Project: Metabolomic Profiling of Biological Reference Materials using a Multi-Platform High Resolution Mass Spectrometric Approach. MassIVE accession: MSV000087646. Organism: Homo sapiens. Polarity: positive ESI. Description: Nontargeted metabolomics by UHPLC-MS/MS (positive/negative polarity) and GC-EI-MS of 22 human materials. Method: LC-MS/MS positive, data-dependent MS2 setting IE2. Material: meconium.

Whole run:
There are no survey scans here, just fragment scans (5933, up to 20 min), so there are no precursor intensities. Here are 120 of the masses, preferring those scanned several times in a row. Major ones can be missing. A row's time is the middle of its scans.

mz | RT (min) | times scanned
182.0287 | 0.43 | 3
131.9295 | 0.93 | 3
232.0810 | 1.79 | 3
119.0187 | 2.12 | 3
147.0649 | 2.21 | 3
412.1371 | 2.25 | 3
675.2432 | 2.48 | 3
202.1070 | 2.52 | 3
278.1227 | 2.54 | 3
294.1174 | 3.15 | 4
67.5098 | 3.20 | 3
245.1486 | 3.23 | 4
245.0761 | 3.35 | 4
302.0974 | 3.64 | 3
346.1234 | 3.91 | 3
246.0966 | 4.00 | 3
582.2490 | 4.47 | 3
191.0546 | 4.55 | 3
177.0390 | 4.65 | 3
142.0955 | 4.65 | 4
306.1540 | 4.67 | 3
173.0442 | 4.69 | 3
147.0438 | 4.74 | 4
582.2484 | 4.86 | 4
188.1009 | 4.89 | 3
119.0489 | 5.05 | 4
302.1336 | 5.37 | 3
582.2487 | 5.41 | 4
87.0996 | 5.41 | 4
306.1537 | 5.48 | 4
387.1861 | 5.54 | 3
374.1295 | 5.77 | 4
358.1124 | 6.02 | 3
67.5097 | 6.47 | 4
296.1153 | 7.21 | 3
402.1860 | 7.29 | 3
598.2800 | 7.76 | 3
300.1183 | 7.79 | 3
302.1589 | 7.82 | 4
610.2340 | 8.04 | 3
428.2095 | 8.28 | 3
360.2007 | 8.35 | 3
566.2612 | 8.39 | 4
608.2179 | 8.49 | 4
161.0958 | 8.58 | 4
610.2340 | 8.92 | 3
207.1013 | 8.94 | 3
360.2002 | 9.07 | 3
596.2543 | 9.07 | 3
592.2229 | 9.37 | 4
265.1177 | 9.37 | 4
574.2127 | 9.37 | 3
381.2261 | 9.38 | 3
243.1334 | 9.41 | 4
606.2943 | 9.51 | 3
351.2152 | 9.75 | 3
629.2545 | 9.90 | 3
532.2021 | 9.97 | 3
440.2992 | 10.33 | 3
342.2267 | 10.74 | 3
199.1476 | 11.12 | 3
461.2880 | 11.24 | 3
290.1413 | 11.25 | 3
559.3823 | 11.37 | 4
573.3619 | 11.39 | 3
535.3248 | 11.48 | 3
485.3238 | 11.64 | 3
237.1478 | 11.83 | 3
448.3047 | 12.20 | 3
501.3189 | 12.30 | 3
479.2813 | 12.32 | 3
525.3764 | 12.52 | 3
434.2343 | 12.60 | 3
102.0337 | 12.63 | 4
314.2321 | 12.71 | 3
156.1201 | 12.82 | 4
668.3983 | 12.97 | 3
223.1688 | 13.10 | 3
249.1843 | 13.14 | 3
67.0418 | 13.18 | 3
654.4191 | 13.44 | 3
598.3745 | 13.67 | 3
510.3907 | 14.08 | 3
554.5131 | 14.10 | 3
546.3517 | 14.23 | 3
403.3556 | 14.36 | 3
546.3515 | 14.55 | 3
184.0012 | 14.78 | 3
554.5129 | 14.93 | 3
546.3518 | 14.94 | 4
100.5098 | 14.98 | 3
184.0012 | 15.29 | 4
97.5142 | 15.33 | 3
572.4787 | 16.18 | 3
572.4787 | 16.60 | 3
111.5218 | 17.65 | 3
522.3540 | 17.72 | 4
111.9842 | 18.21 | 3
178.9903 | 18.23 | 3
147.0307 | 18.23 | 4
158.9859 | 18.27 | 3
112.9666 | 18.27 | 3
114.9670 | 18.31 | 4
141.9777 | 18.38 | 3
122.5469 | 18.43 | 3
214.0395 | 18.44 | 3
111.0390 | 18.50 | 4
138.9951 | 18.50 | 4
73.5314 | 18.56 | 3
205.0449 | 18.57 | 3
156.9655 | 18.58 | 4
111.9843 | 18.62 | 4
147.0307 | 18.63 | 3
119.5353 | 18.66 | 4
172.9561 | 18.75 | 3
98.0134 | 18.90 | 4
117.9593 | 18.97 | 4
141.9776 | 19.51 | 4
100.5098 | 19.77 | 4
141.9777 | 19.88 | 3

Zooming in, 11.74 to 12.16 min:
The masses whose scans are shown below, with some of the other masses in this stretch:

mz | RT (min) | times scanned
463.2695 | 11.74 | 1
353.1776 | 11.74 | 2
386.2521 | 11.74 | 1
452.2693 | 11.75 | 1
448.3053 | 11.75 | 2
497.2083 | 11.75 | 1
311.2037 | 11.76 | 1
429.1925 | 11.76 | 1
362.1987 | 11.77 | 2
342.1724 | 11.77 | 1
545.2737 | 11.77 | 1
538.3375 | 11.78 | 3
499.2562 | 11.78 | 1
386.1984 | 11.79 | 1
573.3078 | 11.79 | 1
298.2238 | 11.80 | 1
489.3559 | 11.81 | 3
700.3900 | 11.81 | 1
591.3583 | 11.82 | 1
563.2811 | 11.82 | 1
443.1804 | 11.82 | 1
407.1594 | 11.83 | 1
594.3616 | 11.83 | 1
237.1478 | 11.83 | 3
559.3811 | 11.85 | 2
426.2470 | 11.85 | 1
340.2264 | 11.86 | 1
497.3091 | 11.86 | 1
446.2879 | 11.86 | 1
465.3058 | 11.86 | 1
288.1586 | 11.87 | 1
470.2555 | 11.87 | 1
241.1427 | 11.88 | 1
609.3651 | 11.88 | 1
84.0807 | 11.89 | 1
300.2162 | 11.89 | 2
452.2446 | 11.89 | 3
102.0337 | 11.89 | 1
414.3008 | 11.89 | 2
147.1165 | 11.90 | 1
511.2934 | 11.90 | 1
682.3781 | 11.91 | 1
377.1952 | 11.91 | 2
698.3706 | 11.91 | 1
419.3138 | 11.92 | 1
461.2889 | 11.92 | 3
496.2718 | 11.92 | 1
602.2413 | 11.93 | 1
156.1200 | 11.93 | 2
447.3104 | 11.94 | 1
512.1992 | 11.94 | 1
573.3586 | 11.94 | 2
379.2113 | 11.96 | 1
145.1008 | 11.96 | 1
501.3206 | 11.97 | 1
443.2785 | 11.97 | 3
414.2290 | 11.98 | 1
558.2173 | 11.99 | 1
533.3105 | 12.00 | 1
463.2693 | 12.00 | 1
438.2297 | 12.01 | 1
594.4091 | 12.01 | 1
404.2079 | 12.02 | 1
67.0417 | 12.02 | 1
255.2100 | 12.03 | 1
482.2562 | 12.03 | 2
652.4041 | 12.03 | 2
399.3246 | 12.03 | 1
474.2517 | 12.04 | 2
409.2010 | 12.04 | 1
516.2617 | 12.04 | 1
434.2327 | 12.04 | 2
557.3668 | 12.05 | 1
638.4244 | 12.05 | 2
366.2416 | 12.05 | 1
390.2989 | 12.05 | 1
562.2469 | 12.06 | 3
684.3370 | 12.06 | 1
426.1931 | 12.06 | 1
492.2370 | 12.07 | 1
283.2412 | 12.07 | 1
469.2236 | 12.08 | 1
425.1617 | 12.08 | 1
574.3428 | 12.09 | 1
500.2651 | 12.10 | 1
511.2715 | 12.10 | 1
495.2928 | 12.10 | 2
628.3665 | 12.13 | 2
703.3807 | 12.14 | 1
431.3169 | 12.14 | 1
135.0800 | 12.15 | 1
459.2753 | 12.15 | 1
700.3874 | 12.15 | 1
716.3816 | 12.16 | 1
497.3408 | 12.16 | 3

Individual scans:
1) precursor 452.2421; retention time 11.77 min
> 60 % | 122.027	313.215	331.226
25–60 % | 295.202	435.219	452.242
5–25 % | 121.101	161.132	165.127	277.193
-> Fragments with one fitting formula: 165.127 C11H17O+, 161.132 C12H17+, 121.101 C9H13+.

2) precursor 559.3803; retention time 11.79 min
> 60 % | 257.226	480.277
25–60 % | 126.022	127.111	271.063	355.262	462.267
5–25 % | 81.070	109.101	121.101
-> Fragments with one fitting formula: 127.111 C8H15O+, 121.101 C9H13+, 109.101 C8H13+, 81.070 C6H9+.

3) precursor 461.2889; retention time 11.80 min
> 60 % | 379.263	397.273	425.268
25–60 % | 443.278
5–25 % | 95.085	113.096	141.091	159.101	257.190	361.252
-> Composition C27H41O6+; not identified further. Estimated probability 1.00.
Peak assignments: 95.085 C7H11+; 113.096 C7H13O+; 141.091 C8H13O2+; 159.101 C8H15O3+; 257.190 C18H25O+; 361.252 C26H33O+; 379.263 C26H35O2+; 397.273 C26H37O3+ loss of CH2O2 + H2O; 425.268 C27H37O4+ loss of 2 H2O; 443.278 C27H39O5+ loss of H2O

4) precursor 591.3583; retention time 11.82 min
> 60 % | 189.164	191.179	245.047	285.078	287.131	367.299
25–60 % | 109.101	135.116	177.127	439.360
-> Fragments with one fitting formula: 135.116 C10H15+, 109.101 C8H13+.

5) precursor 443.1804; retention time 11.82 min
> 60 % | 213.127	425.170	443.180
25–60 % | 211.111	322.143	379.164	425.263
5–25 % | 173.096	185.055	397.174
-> Composition C23H27N2O7+; not identified further. Estimated probability 0.99.
Peak assignments: 173.096 C12H13O+; 185.055 C7H9N2O4+; 211.111 C15H15O+; 213.127 C15H17O+; 322.143 C20H20NO3+; 379.164 C22H23N2O4+ loss of CH2O2 + H2O; 397.174 C22H25N2O5+ loss of CH2O2; 425.170 C23H25N2O6+ loss of H2O; 443.180 C23H27N2O7+ precursor

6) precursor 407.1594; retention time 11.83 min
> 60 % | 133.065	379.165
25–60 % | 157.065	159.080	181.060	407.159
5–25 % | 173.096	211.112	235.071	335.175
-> C23H23N2O5+; most likely C23H22N2O5 as [M+H]+. No structure assigned. Estimated probability 0.82.
Peak assignments: 133.065 C9H9O+; 157.065 C11H9O+; 159.080 C11H11O+; 173.096 C12H13O+; 181.060 C8H9N2O3+; 211.112 C15H15O+; 235.071 C11H11N2O4+; 335.175 C21H23N2O2+ loss of C2O3; 379.165 C22H23N2O4+ loss of CO; 407.159 C23H23N2O5+ precursor

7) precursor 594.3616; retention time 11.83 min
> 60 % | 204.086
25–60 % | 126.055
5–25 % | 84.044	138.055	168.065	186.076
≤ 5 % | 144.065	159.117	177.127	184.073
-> Tentatively CC(=O)NC1C(OC2C=C3CC(O)CCC3(C)C3CCC4(C)C(C(C)CCC(=O)O)CCC4C23)OC(CO)C(O)C1O or a related isomer (C32H51NO9, [M+H]+). Estimated probability 0.51.
Candidates, with the chance of each: CC(=O)NC1C(OC2C=C3CC(O)CCC3(C)C3CCC4(C)C(C(C)CCC(=O)O)CCC4C23)OC(CO)C(O)C1O as [M+H]+: 18%; CC(=O)NC1C(OC2CCC3(C)C(C2)C(O)C(O)C2C4CCC(C(C)CCC(=O)O)C4(C)CCC23)OC(CO)C(O)C1O as [M+H-H2O]+: 8%; something else: 74%
Peak assignments: 84.044 C4H6NO+; 126.055 C6H8NO2+; 138.055 C7H8NO2+; 168.065 C8H10NO3+; 186.076 C8H12NO4+; 204.086 C8H14NO5+

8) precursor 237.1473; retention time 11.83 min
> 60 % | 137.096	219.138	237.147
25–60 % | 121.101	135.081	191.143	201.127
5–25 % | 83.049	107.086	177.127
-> Composition C14H21O3+; not identified further. Estimated probability 0.98.
Peak assignments: 83.049 C5H7O+; 107.086 C8H11+; 121.101 C9H13+; 135.081 C9H11O+; 137.096 C9H13O+; 177.127 C12H17O+ loss of C2H4O2; 191.143 C13H19O+ loss of CH2O2; 201.127 C14H17O+ loss of 2 H2O; 219.138 C14H19O2+ loss of H2O; 237.147 C14H21O3+ precursor

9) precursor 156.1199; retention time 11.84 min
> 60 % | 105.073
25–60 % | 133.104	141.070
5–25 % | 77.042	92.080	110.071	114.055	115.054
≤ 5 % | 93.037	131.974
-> Unassigned.

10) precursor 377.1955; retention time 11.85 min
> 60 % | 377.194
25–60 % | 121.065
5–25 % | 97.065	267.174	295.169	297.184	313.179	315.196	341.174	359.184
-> C21H29O6+; most likely C21H28O6 as [M+H]+. No structure assigned. Estimated probability 0.97. Class: Steroids and steroid derivatives.
Candidates for C21H28O6 [M+H]+, with the chance of each: CC12CCC(=O)C=C1CCC1C2C(O)CC2(C)C1CCC2(O)C(=O)C(=O)O (in silico): 6%; CC12CC(C=O)C(=O)C=C1CCC1C2C(O)CC2(C)C1CCC2(O)C(=O)O: 5%; something else: 89%
Peak assignments: 97.065 C6H9O+; 121.065 C8H9O+; 267.174 C19H23O+; 295.169 C20H23O2+; 297.184 C20H25O2+ loss of CH4O4; 313.179 C20H25O3+ loss of CH2O2 + H2O; 315.196 C20H27O3+ loss of CH2O3; 341.174 C21H25O4+ loss of 2 H2O; 359.184 C21H27O5+ loss of H2O; 377.194 C21H29O6+ precursor

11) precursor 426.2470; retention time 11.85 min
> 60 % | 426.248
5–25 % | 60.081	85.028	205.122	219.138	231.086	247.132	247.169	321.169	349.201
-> Tentative composition C22H36NO7+. This spectrum alone may not be enough to confirm it. Estimated probability 0.53.
Peak assignments: 85.028 C4H5O2+; 205.122 C13H17O2+; 219.138 C14H19O2+; 231.086 C10H15O6+; 247.132 C15H19O3+; 247.169 C16H23O2+; 321.169 C18H25O5+; 349.201 C20H29O5+ loss of C2H7NO2; 426.248 C22H36NO7+ precursor

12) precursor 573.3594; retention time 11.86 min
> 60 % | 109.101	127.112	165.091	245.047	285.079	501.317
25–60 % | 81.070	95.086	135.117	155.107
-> Fragments with one fitting formula: 165.091 C10H13O2+, 155.107 C9H15O2+, 135.117 C10H15+, 127.112 C8H15O+, 109.101 C8H13+, 95.086 C7H11+, 81.070 C6H9+.

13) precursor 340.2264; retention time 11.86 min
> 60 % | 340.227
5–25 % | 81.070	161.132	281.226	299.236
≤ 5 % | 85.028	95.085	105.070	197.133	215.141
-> Tentative composition C22H30NO2+. Estimated probability 0.70.
Peak assignments: 81.070 C6H9+; 85.028 C4H5O2+; 95.085 C7H11+; 105.070 C8H9+; 161.132 C12H17+; 197.133 C15H17+; 281.226 C21H29+ loss of CHNO2; 340.227 C22H30NO2+ precursor

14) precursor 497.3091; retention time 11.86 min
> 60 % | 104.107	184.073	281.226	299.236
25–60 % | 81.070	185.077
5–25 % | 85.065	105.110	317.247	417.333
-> Precursor loses C6H12O6 to 317.247. Fragments with one fitting formula: 104.107 C5H14NO+, 85.065 C5H9O+, 81.070 C6H9+.

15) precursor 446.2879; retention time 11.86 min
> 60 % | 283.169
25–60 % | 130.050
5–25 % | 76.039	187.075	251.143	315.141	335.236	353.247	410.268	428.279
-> Tentative composition C24H41NNaO5+. Another ion of the same compound would help confirm this.

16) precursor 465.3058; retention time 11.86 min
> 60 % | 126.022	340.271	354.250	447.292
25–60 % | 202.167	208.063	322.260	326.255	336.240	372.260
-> Not annotated.

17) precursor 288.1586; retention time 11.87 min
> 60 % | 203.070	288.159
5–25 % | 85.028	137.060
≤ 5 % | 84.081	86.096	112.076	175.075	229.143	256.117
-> Composition C17H22NO3+; not identified further. Estimated probability 0.99.
Peak assignments: 85.028 C4H5O2+; 112.076 C6H10NO+; 137.060 C8H9O2+; 203.070 C12H11O3+ loss of C5H11N; 288.159 C17H22NO3+ precursor

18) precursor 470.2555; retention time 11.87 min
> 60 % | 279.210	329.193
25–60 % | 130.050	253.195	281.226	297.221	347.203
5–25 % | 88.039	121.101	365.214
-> Tentative composition C24H40NO6S+. Another ion of the same compound would help confirm this. Estimated probability 0.59.
Peak assignments: 88.039 C3H6NO2+; 121.101 C9H13+; 130.050 C5H8NO3+; 253.195 C19H25+; 279.210 C21H27+; 281.226 C21H29+; 297.221 C21H29O+; 329.193 C21H29OS+; 347.203 C21H31O2S+; 365.214 C21H33O3S+

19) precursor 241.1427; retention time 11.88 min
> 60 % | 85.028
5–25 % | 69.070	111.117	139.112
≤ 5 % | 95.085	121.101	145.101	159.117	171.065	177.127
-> Tentative composition C13H21O4+. Estimated probability 0.81.
Peak assignments: 69.070 C5H9+; 85.028 C4H5O2+; 111.117 C8H15+; 121.101 C9H13+; 139.112 C9H15O+

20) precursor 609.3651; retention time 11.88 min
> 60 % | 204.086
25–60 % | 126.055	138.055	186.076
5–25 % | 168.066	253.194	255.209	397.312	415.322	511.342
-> Fragments with one fitting formula: 168.066 C8H10NO3+, 138.055 C7H8NO2+, 126.055 C6H8NO2+.

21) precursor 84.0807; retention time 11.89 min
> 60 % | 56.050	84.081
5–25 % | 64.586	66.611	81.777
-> C5H10N+; most likely C5H9N as [M+H]+. No structure assigned. This scan alone may not settle the call. Estimated probability 0.82.
Peak assignments: 56.050 C3H6N+ loss of C2H4; 84.081 C5H10N+ precursor

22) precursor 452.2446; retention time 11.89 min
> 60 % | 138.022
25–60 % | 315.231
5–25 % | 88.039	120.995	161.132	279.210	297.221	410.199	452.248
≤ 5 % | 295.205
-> Tentative composition C24H38NO5S+. This scan alone may not settle the call. Estimated probability 0.56.
Peak assignments: 88.039 C3H6NO2+; 120.995 C3H5O3S+; 138.022 C3H8NO3S+; 161.132 C12H17+; 279.210 C21H27+; 295.205 C21H27O+; 297.221 C21H29O+; 315.231 C21H31O2+; 410.199 C21H32NO5S+ loss of C3H6; 452.248 C24H38NO5S+ precursor

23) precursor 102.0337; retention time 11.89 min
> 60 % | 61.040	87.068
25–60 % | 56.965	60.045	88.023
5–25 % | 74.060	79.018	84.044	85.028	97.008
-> No confident match or formula.

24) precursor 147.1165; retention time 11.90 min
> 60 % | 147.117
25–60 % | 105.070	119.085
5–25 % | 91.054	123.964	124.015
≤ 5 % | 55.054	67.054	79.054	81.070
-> Composition C11H15+; not identified further. May be an in-source fragment. Estimated probability 1.00.
Peak assignments: 55.054 C4H7+ loss of C7H8; 67.054 C5H7+ loss of C6H8; 79.054 C6H7+ loss of C5H8; 81.070 C6H9+ loss of C5H6; 91.054 C7H7+ loss of C4H8; 105.070 C8H9+ loss of C3H6; 119.085 C9H11+ loss of C2H4; 147.117 C11H15+ precursor

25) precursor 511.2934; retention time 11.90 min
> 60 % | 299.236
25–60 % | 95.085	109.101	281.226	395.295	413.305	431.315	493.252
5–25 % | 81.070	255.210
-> Tentative formulas, best first: C25H43N4O5S+, score 0.09. Fragments with one fitting formula: 109.101 C8H13+, 95.085 C7H11+, 81.070 C6H9+.

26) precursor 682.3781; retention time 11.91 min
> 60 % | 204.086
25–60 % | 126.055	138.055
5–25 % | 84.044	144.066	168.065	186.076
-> Tentative composition C35H56NO12+. Estimated probability 0.71.
Peak assignments: 84.044 C4H6NO+; 126.055 C6H8NO2+; 138.055 C7H8NO2+; 144.066 C6H10NO3+; 168.065 C8H10NO3+; 186.076 C8H12NO4+; 204.086 C8H14NO5+

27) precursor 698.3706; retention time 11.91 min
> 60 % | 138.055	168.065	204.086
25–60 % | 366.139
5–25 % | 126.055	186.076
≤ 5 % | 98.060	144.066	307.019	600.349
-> Tentative composition C35H56NO13+. Estimated probability 0.58.
Peak assignments: 126.055 C6H8NO2+; 138.055 C7H8NO2+; 168.065 C8H10NO3+; 186.076 C8H12NO4+; 204.086 C8H14NO5+; 366.139 C14H24NO10+

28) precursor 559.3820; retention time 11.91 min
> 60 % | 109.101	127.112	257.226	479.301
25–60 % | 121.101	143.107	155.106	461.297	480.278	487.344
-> Fragments with one fitting formula: 155.106 C9H15O2+, 143.107 C8H15O2+, 127.112 C8H15O+, 121.101 C9H13+, 109.101 C8H13+.

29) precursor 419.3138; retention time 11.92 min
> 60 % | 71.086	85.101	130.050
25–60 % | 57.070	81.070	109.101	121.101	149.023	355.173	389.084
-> Tentative composition C26H43O4+. This scan alone may not settle the call. Estimated probability 0.75.
Candidates for C26H42O4 [M+H]+, with the chance of each: Maxacalcitol, C=C1C(=CC=C2CCCC3(C)C2CCC3C(C)OCCC(C)(C)O)CC(O)CC1O: 23%; Diisononyl phthalate, CC(C)CCCCCCOC(=O)c1ccccc1C(=O)OCCCCCCC(C)C: 4%; something else: 73%
Peak assignments: 57.070 C4H9+; 71.086 C5H11+; 81.070 C6H9+; 85.101 C6H13+; 109.101 C8H13+; 121.101 C9H13+; 149.023 C8H5O3+

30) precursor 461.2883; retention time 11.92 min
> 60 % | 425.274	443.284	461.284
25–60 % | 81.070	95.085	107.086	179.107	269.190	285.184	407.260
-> Fragments with one fitting formula: 107.086 C8H11+, 95.085 C7H11+, 81.070 C6H9+.

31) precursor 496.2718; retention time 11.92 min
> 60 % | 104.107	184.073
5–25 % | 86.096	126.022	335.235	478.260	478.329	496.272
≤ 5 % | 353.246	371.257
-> Formula C24H35F2N5O4 ([M+H]+), rings plus double bonds: 9. No structure assigned.
Peak assignments: 86.096 C5H12N+; 104.107 C5H14NO+; 496.272 C24H36F2N5O4+ precursor

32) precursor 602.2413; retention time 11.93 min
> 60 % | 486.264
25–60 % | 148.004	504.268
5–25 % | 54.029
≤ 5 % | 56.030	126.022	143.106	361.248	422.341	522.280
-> C26H45NNaO9S2+; most likely C26H45NO9S2 as [M+Na]+. No structure assigned. Estimated probability 0.98.
Candidates for C26H45NO9S2 [M+Na]+, with the chance of each: Taurochenodeoxycholic acid 7-sulfate, CC(CCC(=O)NCCS(=O)(=O)O)C1CCC2C3C(OS(=O)(=O)O)CC4CC(O)CCC4(C)C3CCC12C: 5%; Taurochenodeoxycholic acid 3-sulfate, CC(CCC(=O)NCCS(=O)(=O)O)C1CCC2C3C(O)CC4CC(OS(=O)(=O)O)CCC4(C)C3CCC12C: 5%; something else: 90%
Peak assignments: 126.022 C2H8NO3S+; 148.004 C2H7NNaO3S+; 486.264 C25H42O7S+•

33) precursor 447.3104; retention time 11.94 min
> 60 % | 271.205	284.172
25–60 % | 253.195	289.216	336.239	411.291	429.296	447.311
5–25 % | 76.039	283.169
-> Composition C27H43O5+; not identified further. Estimated probability 0.93.
Candidates for C27H42O5 [M+H]+, with the chance of each: CC1COC2(OC3CC4C5CCC6CC(O)CCC6(C)C5CC(O)C4(C)C3C2C)C(=O)C1: 19%; CC1CC2(OC3CC4C5CCC6CC(O)CCC6(C)C5C(O)CC4(C)C3C2=O)OC1(C)C: 6%; CC1COC(C2(O)OC3CC4C5CCC6CC(O)CCC6(C)C5CC(=O)C4(C)C3C2C)C1: 5%; CC1CCC2(OC1)OC1(O)CC3C4CCC5CC(O)CCC5(C)C4CC(=O)C3(C)C1C2C: 4%; something else: 66%
Peak assignments: 253.195 C19H25+; 271.205 C19H27O+; 289.216 C19H29O2+; 447.311 C27H43O5+ precursor

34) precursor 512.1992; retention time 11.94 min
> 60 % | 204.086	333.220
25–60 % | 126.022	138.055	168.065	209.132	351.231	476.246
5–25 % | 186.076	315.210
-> Fragments with one fitting formula: 168.065 C8H10NO3+, 138.055 C7H8NO2+.

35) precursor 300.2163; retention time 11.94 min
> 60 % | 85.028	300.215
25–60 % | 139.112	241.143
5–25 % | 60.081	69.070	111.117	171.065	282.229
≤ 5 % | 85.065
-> acylcarnitine; CAR 9:1; C16H29NO4; [M+H]+.
Peak assignments: 60.081 C3H10N+; 69.070 C5H9+; 85.028 C4H5O2+; 111.117 C8H15+; 139.112 C9H15O+; 171.065 C8H11O4+; 241.143 C13H21O4+ loss of C3H9N; 300.215 C16H30NO4+ precursor

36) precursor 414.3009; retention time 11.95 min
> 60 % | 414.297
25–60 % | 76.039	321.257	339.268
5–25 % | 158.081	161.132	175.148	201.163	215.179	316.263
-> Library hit: Glycoursodeoxycholic acid; C26H43NO5; [M+H-2H2O]+; CC(CCC(=O)NCC(=O)O)C1CCC2C3C(O)CC4CC(O)CCC4(C)C3CCC12C.
Peak assignments: 76.039 C2H6NO2+; 158.081 C7H12NO3+ from *C(C)CCC(=O)NCC(=O)O; 161.132 C12H17+; 175.148 C13H19+; 201.163 C15H21+; 215.179 C16H23+; 321.257 C24H33+ loss of C2H7NO3; 339.268 C24H35O+ loss of C2H5NO2; 414.297 C26H40NO3+ precursor

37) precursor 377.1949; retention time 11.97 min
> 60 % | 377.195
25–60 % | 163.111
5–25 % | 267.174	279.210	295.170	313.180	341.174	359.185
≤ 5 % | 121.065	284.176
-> Composition C21H29O6+; not identified further. Estimated probability 0.98.
Peak assignments: 121.065 C8H9O+; 163.111 C11H15O+; 267.174 C19H23O+; 284.176 C19H24O2+•; 295.170 C20H23O2+; 313.180 C20H25O3+ loss of CH2O2 + H2O; 341.174 C21H25O4+ loss of 2 H2O; 359.185 C21H27O5+ loss of H2O; 377.195 C21H29O6+ precursor

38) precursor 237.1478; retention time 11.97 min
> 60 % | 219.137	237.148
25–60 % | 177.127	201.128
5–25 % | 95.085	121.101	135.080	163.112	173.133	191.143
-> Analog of parthenolide (C=C1C(=O)OC2C1CCC(C)=CCCC1(C)OC21); mass difference -12.0000, -C. So [M+H]+ of C14H20O3. The scaffold is a hypothesis.
Peak assignments: 95.085 C7H11+; 121.101 C9H13+; 135.080 C9H11O+; 163.112 C11H15O+ loss of C3H6O2; 173.133 C13H17+ loss of CH2O2 + H2O; 177.127 C12H17O+ loss of C2H4O2; 191.143 C13H19O+ loss of CH2O2; 201.128 C14H17O+ loss of 2 H2O; 219.137 C14H19O2+ loss of H2O; 237.148 C14H21O3+ precursor

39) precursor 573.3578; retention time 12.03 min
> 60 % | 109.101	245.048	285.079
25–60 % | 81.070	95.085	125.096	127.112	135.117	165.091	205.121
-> Fragments with one fitting formula: 135.117 C10H15+, 127.112 C8H15O+, 125.096 C8H13O+, 109.101 C8H13+, 95.085 C7H11+, 81.070 C6H9+.

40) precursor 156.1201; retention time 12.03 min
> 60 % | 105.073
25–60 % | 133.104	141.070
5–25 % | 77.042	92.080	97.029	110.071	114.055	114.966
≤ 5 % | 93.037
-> Not annotated.

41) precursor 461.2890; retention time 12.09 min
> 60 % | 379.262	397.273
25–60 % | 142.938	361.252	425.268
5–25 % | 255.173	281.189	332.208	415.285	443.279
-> Composition C27H41O6+; not identified further. Estimated probability 1.00.
Peak assignments: 255.173 C18H23O+; 281.189 C20H25O+; 361.252 C26H33O+; 379.262 C26H35O2+; 397.273 C26H37O3+ loss of CH2O2 + H2O; 415.285 C26H39O4+ loss of CH2O2; 425.268 C27H37O4+ loss of 2 H2O; 443.279 C27H39O5+ loss of H2O

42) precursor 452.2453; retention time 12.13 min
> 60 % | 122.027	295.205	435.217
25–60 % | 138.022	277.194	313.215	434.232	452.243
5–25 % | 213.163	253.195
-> Not annotated.

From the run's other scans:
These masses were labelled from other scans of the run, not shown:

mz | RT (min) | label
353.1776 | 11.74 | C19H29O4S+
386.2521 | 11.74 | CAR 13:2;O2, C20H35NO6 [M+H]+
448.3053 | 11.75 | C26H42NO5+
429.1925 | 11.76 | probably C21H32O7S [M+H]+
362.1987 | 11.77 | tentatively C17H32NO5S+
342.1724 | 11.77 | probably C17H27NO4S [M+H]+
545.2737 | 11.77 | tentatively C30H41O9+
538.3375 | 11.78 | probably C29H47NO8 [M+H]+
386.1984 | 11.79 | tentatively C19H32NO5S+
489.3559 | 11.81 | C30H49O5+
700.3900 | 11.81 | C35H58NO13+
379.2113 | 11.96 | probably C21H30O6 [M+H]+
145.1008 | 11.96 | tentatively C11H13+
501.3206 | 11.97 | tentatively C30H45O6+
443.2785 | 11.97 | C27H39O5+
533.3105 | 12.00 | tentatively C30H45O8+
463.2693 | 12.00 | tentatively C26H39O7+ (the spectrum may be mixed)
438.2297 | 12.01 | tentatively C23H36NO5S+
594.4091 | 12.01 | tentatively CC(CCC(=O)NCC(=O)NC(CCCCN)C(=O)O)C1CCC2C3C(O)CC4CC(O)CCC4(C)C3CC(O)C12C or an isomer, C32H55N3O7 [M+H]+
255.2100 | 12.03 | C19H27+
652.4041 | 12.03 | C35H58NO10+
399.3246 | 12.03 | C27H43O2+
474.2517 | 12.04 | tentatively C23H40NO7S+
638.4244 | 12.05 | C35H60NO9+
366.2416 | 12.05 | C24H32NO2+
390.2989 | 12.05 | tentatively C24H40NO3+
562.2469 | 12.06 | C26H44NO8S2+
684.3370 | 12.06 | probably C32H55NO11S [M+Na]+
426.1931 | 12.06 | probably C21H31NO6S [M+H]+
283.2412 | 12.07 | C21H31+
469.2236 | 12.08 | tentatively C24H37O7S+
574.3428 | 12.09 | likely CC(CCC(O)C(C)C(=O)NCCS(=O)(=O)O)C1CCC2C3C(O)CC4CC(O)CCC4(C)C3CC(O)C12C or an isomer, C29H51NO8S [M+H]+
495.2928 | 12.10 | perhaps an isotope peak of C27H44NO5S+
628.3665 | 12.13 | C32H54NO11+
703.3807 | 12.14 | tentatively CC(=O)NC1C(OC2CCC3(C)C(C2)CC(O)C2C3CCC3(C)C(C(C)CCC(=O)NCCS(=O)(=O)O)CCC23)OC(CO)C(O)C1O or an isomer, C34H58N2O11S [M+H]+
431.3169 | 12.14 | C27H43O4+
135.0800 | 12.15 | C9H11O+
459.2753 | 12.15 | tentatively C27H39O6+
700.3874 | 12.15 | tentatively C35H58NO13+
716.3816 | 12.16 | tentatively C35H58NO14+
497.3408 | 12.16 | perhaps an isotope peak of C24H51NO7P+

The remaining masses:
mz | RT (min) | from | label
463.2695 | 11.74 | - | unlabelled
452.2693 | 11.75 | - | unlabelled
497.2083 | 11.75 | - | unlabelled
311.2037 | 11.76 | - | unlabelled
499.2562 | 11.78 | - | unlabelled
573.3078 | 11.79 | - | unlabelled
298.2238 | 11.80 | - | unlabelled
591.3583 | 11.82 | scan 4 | unlabelled
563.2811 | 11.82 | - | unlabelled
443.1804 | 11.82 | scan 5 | C23H27N2O7+
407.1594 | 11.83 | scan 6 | probably C23H22N2O5 [M+H]+
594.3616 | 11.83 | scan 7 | tentatively CC(=O)NC1C(OC2C=C3CC(O)CCC3(C)C3CCC4(C)C(C(C)CCC(=O)O)CCC4C23)OC(CO)C(O)C1O or an isomer, C32H51NO9 [M+H]+
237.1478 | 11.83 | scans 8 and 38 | probably C14H20O3 [M+H]+
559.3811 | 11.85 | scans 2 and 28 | unlabelled
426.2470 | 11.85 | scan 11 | tentatively C22H36NO7+
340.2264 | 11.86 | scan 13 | tentatively C22H30NO2+
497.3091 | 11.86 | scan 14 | unlabelled
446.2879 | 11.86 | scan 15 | tentatively C24H41NNaO5+
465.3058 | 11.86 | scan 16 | unlabelled
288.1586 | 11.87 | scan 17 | C17H22NO3+
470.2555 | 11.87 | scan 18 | tentatively C24H40NO6S+
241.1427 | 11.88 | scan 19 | tentatively C13H21O4+
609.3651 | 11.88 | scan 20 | unlabelled
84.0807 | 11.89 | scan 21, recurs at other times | probably C5H9N [M+H]+ (perhaps background, or a peak's tail)
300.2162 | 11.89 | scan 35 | CAR 9:1, C16H29NO4 [M+H]+
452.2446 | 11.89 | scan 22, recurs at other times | tentatively C24H38NO5S+ (perhaps background, or a peak's tail)
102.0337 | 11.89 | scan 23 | unlabelled
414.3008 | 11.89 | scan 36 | putatively Glycoursodeoxycholic acid, C26H43NO5 [M+H-2H2O]+
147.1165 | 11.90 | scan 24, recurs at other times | C11H15+ (perhaps background, or a peak's tail)
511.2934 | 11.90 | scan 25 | unlabelled
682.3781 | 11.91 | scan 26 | tentatively C35H56NO12+
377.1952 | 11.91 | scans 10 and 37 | probably C21H28O6 [M+H]+
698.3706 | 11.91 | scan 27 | tentatively C35H56NO13+
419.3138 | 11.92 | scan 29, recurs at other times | tentatively C26H43O4+ (perhaps background, or a peak's tail)
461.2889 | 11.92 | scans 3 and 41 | C27H41O6+
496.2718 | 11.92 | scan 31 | probably C24H35F2N5O4 [M+H]+
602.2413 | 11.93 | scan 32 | probably C26H45NO9S2 [M+Na]+
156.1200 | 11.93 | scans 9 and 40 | unlabelled
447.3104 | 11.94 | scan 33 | C27H43O5+
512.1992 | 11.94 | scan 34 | unlabelled
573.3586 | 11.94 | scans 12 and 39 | unlabelled
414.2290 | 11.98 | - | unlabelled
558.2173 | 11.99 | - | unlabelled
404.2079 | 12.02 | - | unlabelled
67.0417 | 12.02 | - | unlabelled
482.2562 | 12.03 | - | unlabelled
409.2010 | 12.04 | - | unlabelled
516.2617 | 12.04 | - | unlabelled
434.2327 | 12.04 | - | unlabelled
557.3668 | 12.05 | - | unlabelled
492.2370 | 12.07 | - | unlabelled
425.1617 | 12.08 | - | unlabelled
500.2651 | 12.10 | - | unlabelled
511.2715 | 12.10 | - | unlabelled